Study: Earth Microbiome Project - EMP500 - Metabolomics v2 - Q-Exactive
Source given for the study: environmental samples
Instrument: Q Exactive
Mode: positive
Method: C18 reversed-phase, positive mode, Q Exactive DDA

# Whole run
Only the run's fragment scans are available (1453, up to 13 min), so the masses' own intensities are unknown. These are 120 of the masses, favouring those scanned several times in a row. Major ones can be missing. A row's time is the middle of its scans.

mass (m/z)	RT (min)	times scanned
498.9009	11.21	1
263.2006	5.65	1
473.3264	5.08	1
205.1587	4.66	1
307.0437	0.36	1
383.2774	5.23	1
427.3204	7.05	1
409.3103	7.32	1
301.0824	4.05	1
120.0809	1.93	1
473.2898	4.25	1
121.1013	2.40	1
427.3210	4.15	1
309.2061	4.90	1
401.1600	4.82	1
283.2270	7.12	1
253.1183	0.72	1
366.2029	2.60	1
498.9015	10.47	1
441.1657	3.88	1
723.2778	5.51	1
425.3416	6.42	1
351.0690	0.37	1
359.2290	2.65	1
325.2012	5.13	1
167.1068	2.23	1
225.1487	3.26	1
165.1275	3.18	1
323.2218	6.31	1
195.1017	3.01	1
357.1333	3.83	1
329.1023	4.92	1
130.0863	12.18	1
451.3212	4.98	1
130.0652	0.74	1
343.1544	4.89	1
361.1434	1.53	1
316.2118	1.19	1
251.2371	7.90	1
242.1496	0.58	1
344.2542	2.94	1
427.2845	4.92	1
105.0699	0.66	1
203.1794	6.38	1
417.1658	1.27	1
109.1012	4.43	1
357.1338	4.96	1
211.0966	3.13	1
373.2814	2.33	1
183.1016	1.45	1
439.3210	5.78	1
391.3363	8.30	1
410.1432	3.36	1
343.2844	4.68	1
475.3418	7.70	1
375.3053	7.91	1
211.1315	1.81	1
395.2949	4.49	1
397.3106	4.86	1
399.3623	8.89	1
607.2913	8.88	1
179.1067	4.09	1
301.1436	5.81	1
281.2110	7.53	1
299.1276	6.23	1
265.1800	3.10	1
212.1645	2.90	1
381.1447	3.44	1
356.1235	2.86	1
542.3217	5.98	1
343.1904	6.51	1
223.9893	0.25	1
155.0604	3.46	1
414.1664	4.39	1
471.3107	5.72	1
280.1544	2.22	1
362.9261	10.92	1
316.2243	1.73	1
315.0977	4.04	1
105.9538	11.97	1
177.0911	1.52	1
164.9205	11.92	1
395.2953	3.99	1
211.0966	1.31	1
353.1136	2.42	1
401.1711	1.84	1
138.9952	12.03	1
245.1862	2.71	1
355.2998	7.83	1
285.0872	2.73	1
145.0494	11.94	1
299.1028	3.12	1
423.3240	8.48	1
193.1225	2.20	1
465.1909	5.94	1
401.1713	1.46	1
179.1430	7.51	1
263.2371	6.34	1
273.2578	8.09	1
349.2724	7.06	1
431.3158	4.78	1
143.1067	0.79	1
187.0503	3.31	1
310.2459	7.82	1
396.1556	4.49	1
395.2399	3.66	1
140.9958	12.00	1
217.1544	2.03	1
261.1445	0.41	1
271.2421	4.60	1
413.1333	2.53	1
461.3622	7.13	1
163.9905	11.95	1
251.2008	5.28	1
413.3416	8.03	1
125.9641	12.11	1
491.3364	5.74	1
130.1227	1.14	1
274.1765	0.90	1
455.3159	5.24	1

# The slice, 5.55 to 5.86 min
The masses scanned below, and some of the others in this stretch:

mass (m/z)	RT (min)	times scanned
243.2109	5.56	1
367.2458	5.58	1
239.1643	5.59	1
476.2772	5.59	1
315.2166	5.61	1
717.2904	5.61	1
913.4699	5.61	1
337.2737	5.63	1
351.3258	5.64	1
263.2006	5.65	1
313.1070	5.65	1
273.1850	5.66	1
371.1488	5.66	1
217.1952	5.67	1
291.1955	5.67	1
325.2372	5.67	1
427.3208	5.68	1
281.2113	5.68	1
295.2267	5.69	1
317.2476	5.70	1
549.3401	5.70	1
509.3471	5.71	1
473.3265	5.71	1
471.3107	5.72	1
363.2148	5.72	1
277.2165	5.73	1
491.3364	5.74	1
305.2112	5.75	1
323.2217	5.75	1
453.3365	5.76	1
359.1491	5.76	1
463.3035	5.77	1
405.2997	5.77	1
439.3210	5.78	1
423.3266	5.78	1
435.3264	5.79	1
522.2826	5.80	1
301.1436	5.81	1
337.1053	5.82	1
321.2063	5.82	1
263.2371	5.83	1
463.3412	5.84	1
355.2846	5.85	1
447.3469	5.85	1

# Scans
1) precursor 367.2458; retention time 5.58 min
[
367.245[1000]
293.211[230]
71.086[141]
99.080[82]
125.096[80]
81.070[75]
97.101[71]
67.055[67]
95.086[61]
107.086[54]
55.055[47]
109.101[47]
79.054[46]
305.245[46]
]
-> Tentative composition C19H36NaO5+. Another ion of the same compound would help confirm this.
Peak assignments: 55.055 C4H7+ | 67.055 C5H7+ | 71.086 C5H11+ | 79.054 C6H7+ | 81.070 C6H9+ | 95.086 C7H11+ | 97.101 C7H13+ | 99.080 C6H11O+ | 107.086 C8H11+ | 109.101 C8H13+ | 125.096 C8H13O+ | 293.211 C18H29O3+ | 305.245 C18H34NaO2+ | 367.245 precursor

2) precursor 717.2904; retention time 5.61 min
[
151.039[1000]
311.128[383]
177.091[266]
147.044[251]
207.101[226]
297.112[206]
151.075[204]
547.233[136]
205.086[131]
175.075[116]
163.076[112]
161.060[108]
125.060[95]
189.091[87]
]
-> Tentative composition C40H45O12+.
Peak assignments: 125.060 C7H9O2+ | 147.044 C9H7O2+ | 151.039 C8H7O3+ | 151.075 C9H11O2+ | 161.060 C10H9O2+ | 163.076 C10H11O2+ | 175.075 C11H11O2+ | 177.091 C11H13O2+ | 189.091 C12H13O2+ | 205.086 C12H13O3+ | 207.101 C12H15O3+ | 297.112 C18H17O4+ | 311.128 C19H19O4+ | 547.233 C32H35O8+

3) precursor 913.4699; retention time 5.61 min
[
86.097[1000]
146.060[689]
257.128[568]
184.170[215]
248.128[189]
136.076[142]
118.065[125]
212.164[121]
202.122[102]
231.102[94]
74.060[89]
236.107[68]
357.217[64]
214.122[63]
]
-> Low-mass fragments fit 136.076 C8H10NO+, 118.065 C8H8N+, 86.097 C5H12N+, 74.060 C3H8NO+. Possible markers: 86.097 (leucine or isoleucine immonium).

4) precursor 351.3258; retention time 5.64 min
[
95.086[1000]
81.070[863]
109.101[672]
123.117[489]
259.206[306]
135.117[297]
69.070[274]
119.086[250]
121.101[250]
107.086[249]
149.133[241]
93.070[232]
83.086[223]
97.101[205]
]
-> Ion formula C23H43O2+; adduct and structure open.
Peak assignments: 69.070 C5H9+ | 81.070 C6H9+ | 83.086 C6H11+ | 93.070 C7H9+ | 95.086 C7H11+ | 97.101 C7H13+ | 107.086 C8H11+ | 109.101 C8H13+ | 119.086 C9H11+ | 123.117 C9H15+ | 149.133 C11H17+

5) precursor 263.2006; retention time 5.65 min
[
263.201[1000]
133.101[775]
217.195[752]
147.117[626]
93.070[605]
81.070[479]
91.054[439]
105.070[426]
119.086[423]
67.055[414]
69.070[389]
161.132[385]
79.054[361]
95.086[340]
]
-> Ion formula C17H27O2+; adduct and structure open.
Peak assignments: 67.055 C5H7+ | 69.070 C5H9+ | 79.054 C6H7+ | 81.070 C6H9+ | 91.054 C7H7+ | 93.070 C7H9+ | 95.086 C7H11+ | 105.070 C8H9+ | 119.086 C9H11+ | 161.132 C12H17+ | 217.195 C16H25+ | 263.201 precursor

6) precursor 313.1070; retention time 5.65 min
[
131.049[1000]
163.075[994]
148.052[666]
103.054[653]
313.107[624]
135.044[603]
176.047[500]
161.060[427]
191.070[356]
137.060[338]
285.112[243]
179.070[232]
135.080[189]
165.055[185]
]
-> Ion formula C18H17O5+; adduct and structure open.
Peak assignments: 103.054 C8H7+ | 131.049 C9H7O+ | 135.044 C8H7O2+ | 135.080 C9H11O+ | 137.060 C8H9O2+ | 148.052 C9H8O2+• | 161.060 C10H9O2+ | 163.075 C10H11O2+ | 165.055 C9H9O3+ | 176.047 C10H8O3+• | 179.070 C10H11O3+ | 191.070 C11H11O3+ | 285.112 C17H17O4+ | 313.107 precursor

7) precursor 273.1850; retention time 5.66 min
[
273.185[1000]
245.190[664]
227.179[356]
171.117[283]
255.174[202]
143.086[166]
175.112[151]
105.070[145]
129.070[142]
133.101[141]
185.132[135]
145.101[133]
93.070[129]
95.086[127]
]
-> Ion formula C18H25O2+; adduct and structure open.
Peak assignments: 93.070 C7H9+ | 95.086 C7H11+ | 105.070 C8H9+ | 129.070 C10H9+ | 143.086 C11H11+ | 171.117 C13H15+ | 175.112 C12H15O+ | 185.132 C14H17+ | 227.179 C17H23+ | 245.190 C17H25O+ | 255.174 C18H23O+ | 273.185 precursor

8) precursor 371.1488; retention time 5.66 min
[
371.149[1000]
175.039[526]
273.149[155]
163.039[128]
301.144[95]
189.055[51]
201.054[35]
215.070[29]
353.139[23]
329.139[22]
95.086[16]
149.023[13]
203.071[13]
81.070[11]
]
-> Ion formula C21H23O6+; adduct and structure open.
Peak assignments: 163.039 C9H7O3+ | 175.039 C10H7O3+ | 189.055 C11H9O3+ | 201.054 C12H9O3+ | 215.070 C13H11O3+ | 273.149 C17H21O3+ | 301.144 C18H21O4+ | 329.139 C19H21O5+ | 353.139 C21H21O5+ | 371.149 precursor

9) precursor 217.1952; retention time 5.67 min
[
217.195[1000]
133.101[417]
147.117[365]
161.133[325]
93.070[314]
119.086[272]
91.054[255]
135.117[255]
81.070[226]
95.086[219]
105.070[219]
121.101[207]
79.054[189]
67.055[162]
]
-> Ion formula C16H25+; adduct and structure open.
Peak assignments: 67.055 C5H7+ | 79.054 C6H7+ | 81.070 C6H9+ | 91.054 C7H7+ | 93.070 C7H9+ | 95.086 C7H11+ | 105.070 C8H9+ | 119.086 C9H11+ | 161.133 C12H17+ | 217.195 precursor

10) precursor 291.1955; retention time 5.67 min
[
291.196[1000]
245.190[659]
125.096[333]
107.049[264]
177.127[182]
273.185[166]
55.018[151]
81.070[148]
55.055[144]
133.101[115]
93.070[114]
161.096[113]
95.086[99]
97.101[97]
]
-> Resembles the [M+H-H2O]+ spectrum of FA 18:4;O (m/z 275.2006); the precursor differs by +O. Ion formula C18H27O3+. Treat the relationship as a lead only.
Peak assignments: 55.018 C3H3O+ | 55.055 C4H7+ | 81.070 C6H9+ | 93.070 C7H9+ | 95.086 C7H11+ | 97.101 C7H13+ | 107.049 C7H7O+ | 125.096 C8H13O+ | 161.096 C11H13O+ | 177.127 C12H17O+ | 245.190 C17H25O+ | 273.185 C18H25O2+ | 291.196 precursor

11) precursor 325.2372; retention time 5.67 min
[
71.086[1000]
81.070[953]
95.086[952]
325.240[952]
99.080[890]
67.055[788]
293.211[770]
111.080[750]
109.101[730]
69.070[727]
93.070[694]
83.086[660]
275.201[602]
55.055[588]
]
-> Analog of FA 18:3;O; mass difference +30.0106, +CH2O. That gives C19H32O4 ([M+H]+). Treat the relationship as a lead only.
Peak assignments: 55.055 C4H7+ | 67.055 C5H7+ | 69.070 C5H9+ | 71.086 C5H11+ | 81.070 C6H9+ | 83.086 C6H11+ | 93.070 C7H9+ | 95.086 C7H11+ | 99.080 C6H11O+ | 109.101 C8H13+ | 111.080 C7H11O+ | 325.240 precursor

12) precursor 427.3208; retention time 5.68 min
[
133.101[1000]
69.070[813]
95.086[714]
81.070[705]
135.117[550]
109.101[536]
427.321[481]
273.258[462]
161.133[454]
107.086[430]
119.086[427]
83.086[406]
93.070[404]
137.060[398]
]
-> Ion formula C28H43O3+; adduct and structure open. Class: Steroids and steroid derivatives.
Peak assignments: 69.070 C5H9+ | 81.070 C6H9+ | 83.086 C6H11+ | 93.070 C7H9+ | 95.086 C7H11+ | 107.086 C8H11+ | 109.101 C8H13+ | 119.086 C9H11+ | 137.060 C8H9O2+ | 161.133 C12H17+ | 273.258 C20H33+ | 427.321 precursor

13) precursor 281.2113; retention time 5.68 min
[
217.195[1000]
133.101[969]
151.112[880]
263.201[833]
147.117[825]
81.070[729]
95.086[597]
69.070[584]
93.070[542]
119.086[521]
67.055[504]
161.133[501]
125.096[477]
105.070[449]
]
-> Level 3: related to FA 18:3;O, with -CH2 (-14.0157 Da). That gives C17H28O3 ([M+H]+). Probably one CH2 fewer (demethylated form or lower homolog); the site is not known. Treat the relationship as a lead only.
Peak assignments: 67.055 C5H7+ | 69.070 C5H9+ | 81.070 C6H9+ | 93.070 C7H9+ | 95.086 C7H11+ | 105.070 C8H9+ | 119.086 C9H11+ | 125.096 C8H13O+ | 151.112 C10H15O+ | 161.133 C12H17+ | 263.201 C17H27O2+

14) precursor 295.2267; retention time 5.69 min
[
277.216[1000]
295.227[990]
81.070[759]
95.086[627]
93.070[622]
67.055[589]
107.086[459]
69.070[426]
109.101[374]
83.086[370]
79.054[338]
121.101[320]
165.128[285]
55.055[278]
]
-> Ion formula C18H31O3+; adduct and structure open.
Peak assignments: 55.055 C4H7+ | 67.055 C5H7+ | 69.070 C5H9+ | 79.054 C6H7+ | 81.070 C6H9+ | 83.086 C6H11+ | 93.070 C7H9+ | 95.086 C7H11+ | 107.086 C8H11+ | 109.101 C8H13+ | 165.128 C11H17O+ | 277.216 C18H29O2+ | 295.227 precursor

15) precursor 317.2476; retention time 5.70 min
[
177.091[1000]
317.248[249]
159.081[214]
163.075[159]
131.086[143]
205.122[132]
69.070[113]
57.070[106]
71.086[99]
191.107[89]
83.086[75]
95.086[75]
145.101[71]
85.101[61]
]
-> Ion formula C21H33O2+; adduct and structure open.
Peak assignments: 57.070 C4H9+ | 69.070 C5H9+ | 71.086 C5H11+ | 83.086 C6H11+ | 85.101 C6H13+ | 95.086 C7H11+ | 131.086 C10H11+ | 159.081 C11H11O+ | 163.075 C10H11O2+ | 177.091 C11H13O2+ | 191.107 C12H15O2+ | 205.122 C13H17O2+ | 317.248 precursor

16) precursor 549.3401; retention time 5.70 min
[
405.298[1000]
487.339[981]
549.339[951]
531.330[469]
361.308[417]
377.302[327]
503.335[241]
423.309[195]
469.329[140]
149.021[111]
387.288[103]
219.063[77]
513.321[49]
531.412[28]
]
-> C29H50NaO8+; most likely C29H50O8 as [M+Na]+. No structure assigned.
Peak assignments: 149.021 C6H6NaO3+ | 219.063 C10H12NaO4+ | 361.308 C22H42NaO2+ | 377.302 C22H42NaO3+ | 387.288 C23H40NaO3+ | 405.298 C23H42NaO4+ | 423.309 C23H44NaO5+ | 469.329 C28H46NaO4+ | 487.339 C28H48NaO5+ | 503.335 C28H48NaO6+ | 531.330 C29H48NaO7+ | 549.339 precursor

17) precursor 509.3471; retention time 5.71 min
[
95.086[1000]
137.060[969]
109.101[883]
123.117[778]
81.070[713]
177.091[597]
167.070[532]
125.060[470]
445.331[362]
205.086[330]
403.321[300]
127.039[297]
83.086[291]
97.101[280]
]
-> Ion formula C29H49O7+; adduct and structure open.
Peak assignments: 81.070 C6H9+ | 83.086 C6H11+ | 95.086 C7H11+ | 97.101 C7H13+ | 109.101 C8H13+ | 123.117 C9H15+ | 125.060 C7H9O2+ | 127.039 C6H7O3+ | 137.060 C8H9O2+ | 167.070 C9H11O3+ | 177.091 C11H13O2+ | 205.086 C12H13O3+ | 403.321 C26H43O3+ | 445.331 C28H45O4+

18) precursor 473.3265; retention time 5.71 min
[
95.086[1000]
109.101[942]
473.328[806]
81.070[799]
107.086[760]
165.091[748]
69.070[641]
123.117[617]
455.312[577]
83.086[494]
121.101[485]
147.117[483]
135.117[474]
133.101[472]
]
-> Ion formula C29H45O5+; adduct and structure open.
Peak assignments: 69.070 C5H9+ | 81.070 C6H9+ | 83.086 C6H11+ | 95.086 C7H11+ | 107.086 C8H11+ | 109.101 C8H13+ | 123.117 C9H15+ | 165.091 C10H13O2+ | 473.328 precursor

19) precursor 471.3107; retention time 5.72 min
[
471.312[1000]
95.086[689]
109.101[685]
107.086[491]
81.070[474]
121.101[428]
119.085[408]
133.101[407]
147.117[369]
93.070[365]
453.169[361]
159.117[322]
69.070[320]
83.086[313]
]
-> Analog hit: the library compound | CC1(C(=O)O)CCC2(C)CCC3(C)C(=C2C1)CC(=O)C1C2(C)CCC(=O)C(C)(C)C2CCC13C | [M+H]+ | delta +1.9793 | +O -CH2. Ion C29H43O5+, neutral C29H42O5. The formula is firmer than the structure.
Peak assignments: 69.070 C5H9+ | 81.070 C6H9+ | 93.070 C7H9+ | 95.086 C7H11+ | 107.086 C8H11+ | 109.101 C8H13+ | 119.085 C9H11+ | 159.117 C12H15+ | 471.312 precursor

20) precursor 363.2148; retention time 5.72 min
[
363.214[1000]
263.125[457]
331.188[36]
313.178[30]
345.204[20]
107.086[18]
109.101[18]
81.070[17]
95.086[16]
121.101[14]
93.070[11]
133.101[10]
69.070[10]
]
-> Tentative composition C19H32NaO5+. Another ion of the same compound would help confirm this.
Peak assignments: 107.086 C8H11+ | 109.101 C8H13+ | 263.125 C13H20NaO4+ | 331.188 C18H28NaO4+ | 345.204 C19H30NaO4+ | 363.214 precursor

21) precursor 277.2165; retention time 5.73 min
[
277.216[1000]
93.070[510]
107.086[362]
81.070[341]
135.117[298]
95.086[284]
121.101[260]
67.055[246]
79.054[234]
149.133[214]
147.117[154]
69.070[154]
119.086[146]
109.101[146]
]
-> Ion formula C18H29O2+; adduct and structure open.
Peak assignments: 67.055 C5H7+ | 69.070 C5H9+ | 79.054 C6H7+ | 81.070 C6H9+ | 93.070 C7H9+ | 95.086 C7H11+ | 107.086 C8H11+ | 109.101 C8H13+ | 119.086 C9H11+ | 149.133 C11H17+ | 277.216 precursor

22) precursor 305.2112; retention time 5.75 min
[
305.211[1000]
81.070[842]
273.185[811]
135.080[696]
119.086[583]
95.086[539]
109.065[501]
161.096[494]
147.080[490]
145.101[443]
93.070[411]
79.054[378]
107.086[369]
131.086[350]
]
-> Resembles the [M+H-H2O]+ spectrum of FA 18:3;O2 (m/z 293.2111); the precursor differs by +C. Ion formula C19H29O3+. The link is tentative.
Peak assignments: 79.054 C6H7+ | 81.070 C6H9+ | 93.070 C7H9+ | 95.086 C7H11+ | 107.086 C8H11+ | 109.065 C7H9O+ | 119.086 C9H11+ | 131.086 C10H11+ | 135.080 C9H11O+ | 147.080 C10H11O+ | 161.096 C11H13O+ | 305.211 precursor

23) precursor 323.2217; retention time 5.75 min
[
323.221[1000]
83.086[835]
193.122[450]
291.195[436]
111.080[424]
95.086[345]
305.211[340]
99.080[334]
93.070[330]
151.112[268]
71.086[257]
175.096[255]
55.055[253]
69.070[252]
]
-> Ion formula C19H31O4+; adduct and structure open.
Peak assignments: 55.055 C4H7+ | 69.070 C5H9+ | 71.086 C5H11+ | 83.086 C6H11+ | 93.070 C7H9+ | 95.086 C7H11+ | 99.080 C6H11O+ | 111.080 C7H11O+ | 151.112 C10H15O+ | 175.096 C8H15O4+ | 193.122 C12H17O2+ | 291.195 C18H27O3+ | 305.211 C19H29O3+ | 323.221 precursor

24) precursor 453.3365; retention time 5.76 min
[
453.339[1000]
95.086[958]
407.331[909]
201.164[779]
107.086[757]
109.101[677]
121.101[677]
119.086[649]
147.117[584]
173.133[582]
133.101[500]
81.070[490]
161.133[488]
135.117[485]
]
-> Ion formula C30H45O3+; adduct and structure open. Class: Prenol lipids.
Peak assignments: 81.070 C6H9+ | 95.086 C7H11+ | 107.086 C8H11+ | 109.101 C8H13+ | 119.086 C9H11+ | 161.133 C12H17+ | 173.133 C13H17+ | 201.164 C15H21+ | 407.331 C29H43O+ | 453.339 precursor

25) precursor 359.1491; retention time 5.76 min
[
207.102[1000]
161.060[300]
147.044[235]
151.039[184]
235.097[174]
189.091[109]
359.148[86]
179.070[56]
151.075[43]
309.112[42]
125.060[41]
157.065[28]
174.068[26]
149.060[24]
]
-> [M+H]+ of C20H22O6; a weak lead is COc1cc(C(=O)C(C)C(C)C(=O)c2ccc(O)c(OC)c2)ccc1O or something close to it.
Candidates for C20H22O6 [M+H]+, with the chance of each: COc1cc(C(=O)C(C)C(C)C(=O)c2ccc(O)c(OC)c2)ccc1O, p=0.31 | COc1cc(C(=O)C2COC(c3ccc(O)c(OC)c3)C2C)ccc1O, p=0.03 | something else, p=0.66
Peak assignments: 125.060 C7H9O2+ | 147.044 C9H7O2+ | 151.039 C8H7O3+ | 151.075 C9H11O2+ | 161.060 C10H9O2+ | 179.070 C10H11O3+ | 189.091 C12H13O2+ | 207.102 C12H15O3+ | 235.097 C13H15O4+ | 309.112 C19H17O4+ | 359.148 precursor

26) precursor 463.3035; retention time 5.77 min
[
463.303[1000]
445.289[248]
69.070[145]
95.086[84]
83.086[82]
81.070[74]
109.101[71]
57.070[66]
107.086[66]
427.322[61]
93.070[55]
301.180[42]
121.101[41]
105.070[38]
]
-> Low-mass fragments fit 109.101 C8H13+, 107.086 C8H11+, 105.070 C8H9+, 95.086 C7H11+, 93.070 C7H9+, 83.086 C6H11+, 81.070 C6H9+, 69.070 C5H9+, 57.070 C4H9+.

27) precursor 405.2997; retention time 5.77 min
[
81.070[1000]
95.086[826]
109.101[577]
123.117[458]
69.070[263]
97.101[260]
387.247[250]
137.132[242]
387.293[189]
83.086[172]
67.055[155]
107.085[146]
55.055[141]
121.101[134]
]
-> Ion formula C25H41O4+; adduct and structure open.
Peak assignments: 55.055 C4H7+ | 67.055 C5H7+ | 69.070 C5H9+ | 81.070 C6H9+ | 83.086 C6H11+ | 95.086 C7H11+ | 97.101 C7H13+ | 107.085 C8H11+ | 109.101 C8H13+ | 123.117 C9H15+ | 137.132 C10H17+

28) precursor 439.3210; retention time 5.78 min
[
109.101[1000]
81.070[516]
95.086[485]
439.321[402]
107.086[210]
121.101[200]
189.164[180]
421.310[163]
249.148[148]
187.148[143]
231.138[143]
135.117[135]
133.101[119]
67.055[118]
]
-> Level 3: related to the [M+H]+ ion of a known compound, CC(=CCCC(C)C1CCC2(C)C3=CCC4C(C)(C)C(=O)CCC4(C)C3CCC12C)C(=O)O, with -CH4 (-16.0313 Da). So [M+H]+ of C29H42O3. The link is tentative.
Peak assignments: 67.055 C5H7+ | 81.070 C6H9+ | 95.086 C7H11+ | 107.086 C8H11+ | 109.101 C8H13+ | 187.148 C14H19+ | 189.164 C14H21+ | 231.138 C15H19O2+ | 421.310 C29H41O2+ | 439.321 precursor

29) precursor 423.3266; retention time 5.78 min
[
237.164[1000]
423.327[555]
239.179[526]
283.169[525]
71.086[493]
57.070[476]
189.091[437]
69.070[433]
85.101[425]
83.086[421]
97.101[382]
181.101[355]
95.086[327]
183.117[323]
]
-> C29H43O2+; most likely C29H46O4 as [M+H-2H2O]+. No structure assigned.
Peak assignments: 57.070 C4H9+ | 69.070 C5H9+ | 71.086 C5H11+ | 83.086 C6H11+ | 85.101 C6H13+ | 95.086 C7H11+ | 97.101 C7H13+ | 181.101 C14H13+ | 183.117 C14H15+ | 189.091 C12H13O2+ | 237.164 C18H21+ | 239.179 C18H23+ | 283.169 C19H23O2+ | 423.327 precursor

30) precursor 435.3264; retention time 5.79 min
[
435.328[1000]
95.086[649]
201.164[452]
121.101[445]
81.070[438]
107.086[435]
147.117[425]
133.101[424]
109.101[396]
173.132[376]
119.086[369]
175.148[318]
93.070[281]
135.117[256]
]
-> Ion formula C30H43O2+; adduct and structure open.
Peak assignments: 81.070 C6H9+ | 93.070 C7H9+ | 95.086 C7H11+ | 107.086 C8H11+ | 109.101 C8H13+ | 119.086 C9H11+ | 173.132 C13H17+ | 175.148 C13H19+ | 201.164 C15H21+ | 435.328 precursor

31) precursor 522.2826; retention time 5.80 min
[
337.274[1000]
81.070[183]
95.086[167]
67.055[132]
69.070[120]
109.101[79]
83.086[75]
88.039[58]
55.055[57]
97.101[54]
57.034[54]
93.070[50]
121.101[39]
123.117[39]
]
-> Ion formula C24H45NO9P+; adduct and structure open. Class: Glycerophospholipids.
Peak assignments: 55.055 C4H7+ | 57.034 C3H5O+ | 67.055 C5H7+ | 69.070 C5H9+ | 81.070 C6H9+ | 83.086 C6H11+ | 88.039 C3H6NO2+ | 93.070 C7H9+ | 95.086 C7H11+ | 97.101 C7H13+ | 109.101 C8H13+ | 337.274 C21H37O3+

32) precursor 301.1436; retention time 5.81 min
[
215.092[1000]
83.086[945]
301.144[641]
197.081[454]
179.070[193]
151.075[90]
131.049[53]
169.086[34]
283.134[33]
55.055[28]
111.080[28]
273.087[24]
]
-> Tentative composition C18H21O4+.
Peak assignments: 83.086 C6H11+ | 131.049 C9H7O+ | 151.075 C9H11O2+ | 179.070 C10H11O3+ | 197.081 C10H13O4+ | 301.144 precursor

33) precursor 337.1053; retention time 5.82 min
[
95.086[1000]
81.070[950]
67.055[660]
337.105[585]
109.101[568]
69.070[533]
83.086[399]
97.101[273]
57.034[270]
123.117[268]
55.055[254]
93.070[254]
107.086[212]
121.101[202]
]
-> C18H18NaO5+; most likely C18H18O5 as [M+Na]+. No structure assigned.
Peak assignments: 55.055 C4H7+ | 57.034 C3H5O+ | 67.055 C5H7+ | 69.070 C5H9+ | 81.070 C6H9+ | 83.086 C6H11+ | 93.070 C7H9+ | 95.086 C7H11+ | 97.101 C7H13+ | 107.086 C8H11+ | 109.101 C8H13+ | 337.105 precursor

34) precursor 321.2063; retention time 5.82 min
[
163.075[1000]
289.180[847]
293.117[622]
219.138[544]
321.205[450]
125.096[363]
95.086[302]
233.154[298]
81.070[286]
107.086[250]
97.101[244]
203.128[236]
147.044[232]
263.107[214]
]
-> Tentatively the lipid FA 18:5;O2 methyl ester (C19H28O4, [M+H]+).
Peak assignments: 81.070 C6H9+ | 95.086 C7H11+ | 97.101 C7H13+ | 107.086 C8H11+ | 125.096 C8H13O+ | 147.044 C9H7O2+ | 163.075 C10H11O2+ | 203.128 C10H19O4+ | 219.138 C14H19O2+ | 233.154 C15H21O2+ | 289.180 C18H25O3+ | 321.205 precursor

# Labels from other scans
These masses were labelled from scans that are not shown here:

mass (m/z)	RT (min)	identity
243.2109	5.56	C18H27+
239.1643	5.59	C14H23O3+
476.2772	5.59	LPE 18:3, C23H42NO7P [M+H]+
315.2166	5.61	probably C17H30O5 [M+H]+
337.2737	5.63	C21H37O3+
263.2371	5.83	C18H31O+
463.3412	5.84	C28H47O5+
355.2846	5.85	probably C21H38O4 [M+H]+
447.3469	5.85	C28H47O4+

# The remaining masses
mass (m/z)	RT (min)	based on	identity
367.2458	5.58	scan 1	tentatively C19H36NaO5+
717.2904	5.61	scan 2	tentatively C40H45O12+
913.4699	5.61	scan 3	unknown
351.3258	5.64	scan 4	C23H43O2+
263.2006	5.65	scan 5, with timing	probably [M+H-H2O]+ of the molecule that gives 281.2113 (C17H28O3)
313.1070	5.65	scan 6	C18H17O5+
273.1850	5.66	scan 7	C18H25O2+
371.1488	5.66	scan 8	C21H23O6+
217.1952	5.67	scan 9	C16H25+
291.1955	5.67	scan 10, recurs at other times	C18H27O3+ (perhaps background, or a peak's tail)
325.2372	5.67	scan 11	probably C19H32O4 [M+H]+
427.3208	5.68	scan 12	C28H43O3+
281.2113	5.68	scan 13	probably C17H28O3 [M+H]+
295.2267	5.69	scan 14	C18H31O3+
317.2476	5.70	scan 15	C21H33O2+
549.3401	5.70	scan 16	probably C29H50O8 [M+Na]+
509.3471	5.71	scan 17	C29H49O7+
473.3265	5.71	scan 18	C29H45O5+
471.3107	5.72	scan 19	probably C29H42O5 [M+H]+
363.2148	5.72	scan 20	tentatively C19H32NaO5+
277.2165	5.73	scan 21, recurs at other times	C18H29O2+ (perhaps background, or a peak's tail)
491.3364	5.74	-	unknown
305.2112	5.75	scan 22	C19H29O3+
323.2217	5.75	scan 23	C19H31O4+
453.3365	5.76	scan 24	C30H45O3+
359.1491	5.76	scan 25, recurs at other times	tentatively COc1cc(C(=O)C(C)C(C)C(=O)c2ccc(O)c(OC)c2)ccc1O or an isomer, C20H22O6 [M+H]+ (perhaps background, or a peak's tail)
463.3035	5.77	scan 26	unknown
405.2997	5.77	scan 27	C25H41O4+
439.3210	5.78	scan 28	probably C29H42O3 [M+H]+
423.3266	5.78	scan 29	probably C29H46O4 [M+H-2H2O]+
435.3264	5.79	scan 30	C30H43O2+
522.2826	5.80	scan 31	C24H45NO9P+
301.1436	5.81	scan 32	tentatively C18H21O4+
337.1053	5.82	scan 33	probably C18H18O5 [M+Na]+
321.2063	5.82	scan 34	tentatively FA 18:5;O2 methyl ester, C19H28O4 [M+H]+

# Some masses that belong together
- At 5.68 min, 2 masses probably come from one molecule, C17H28O3: 281.2113 [M+H]+ and 263.2006 [M+H-H2O]+.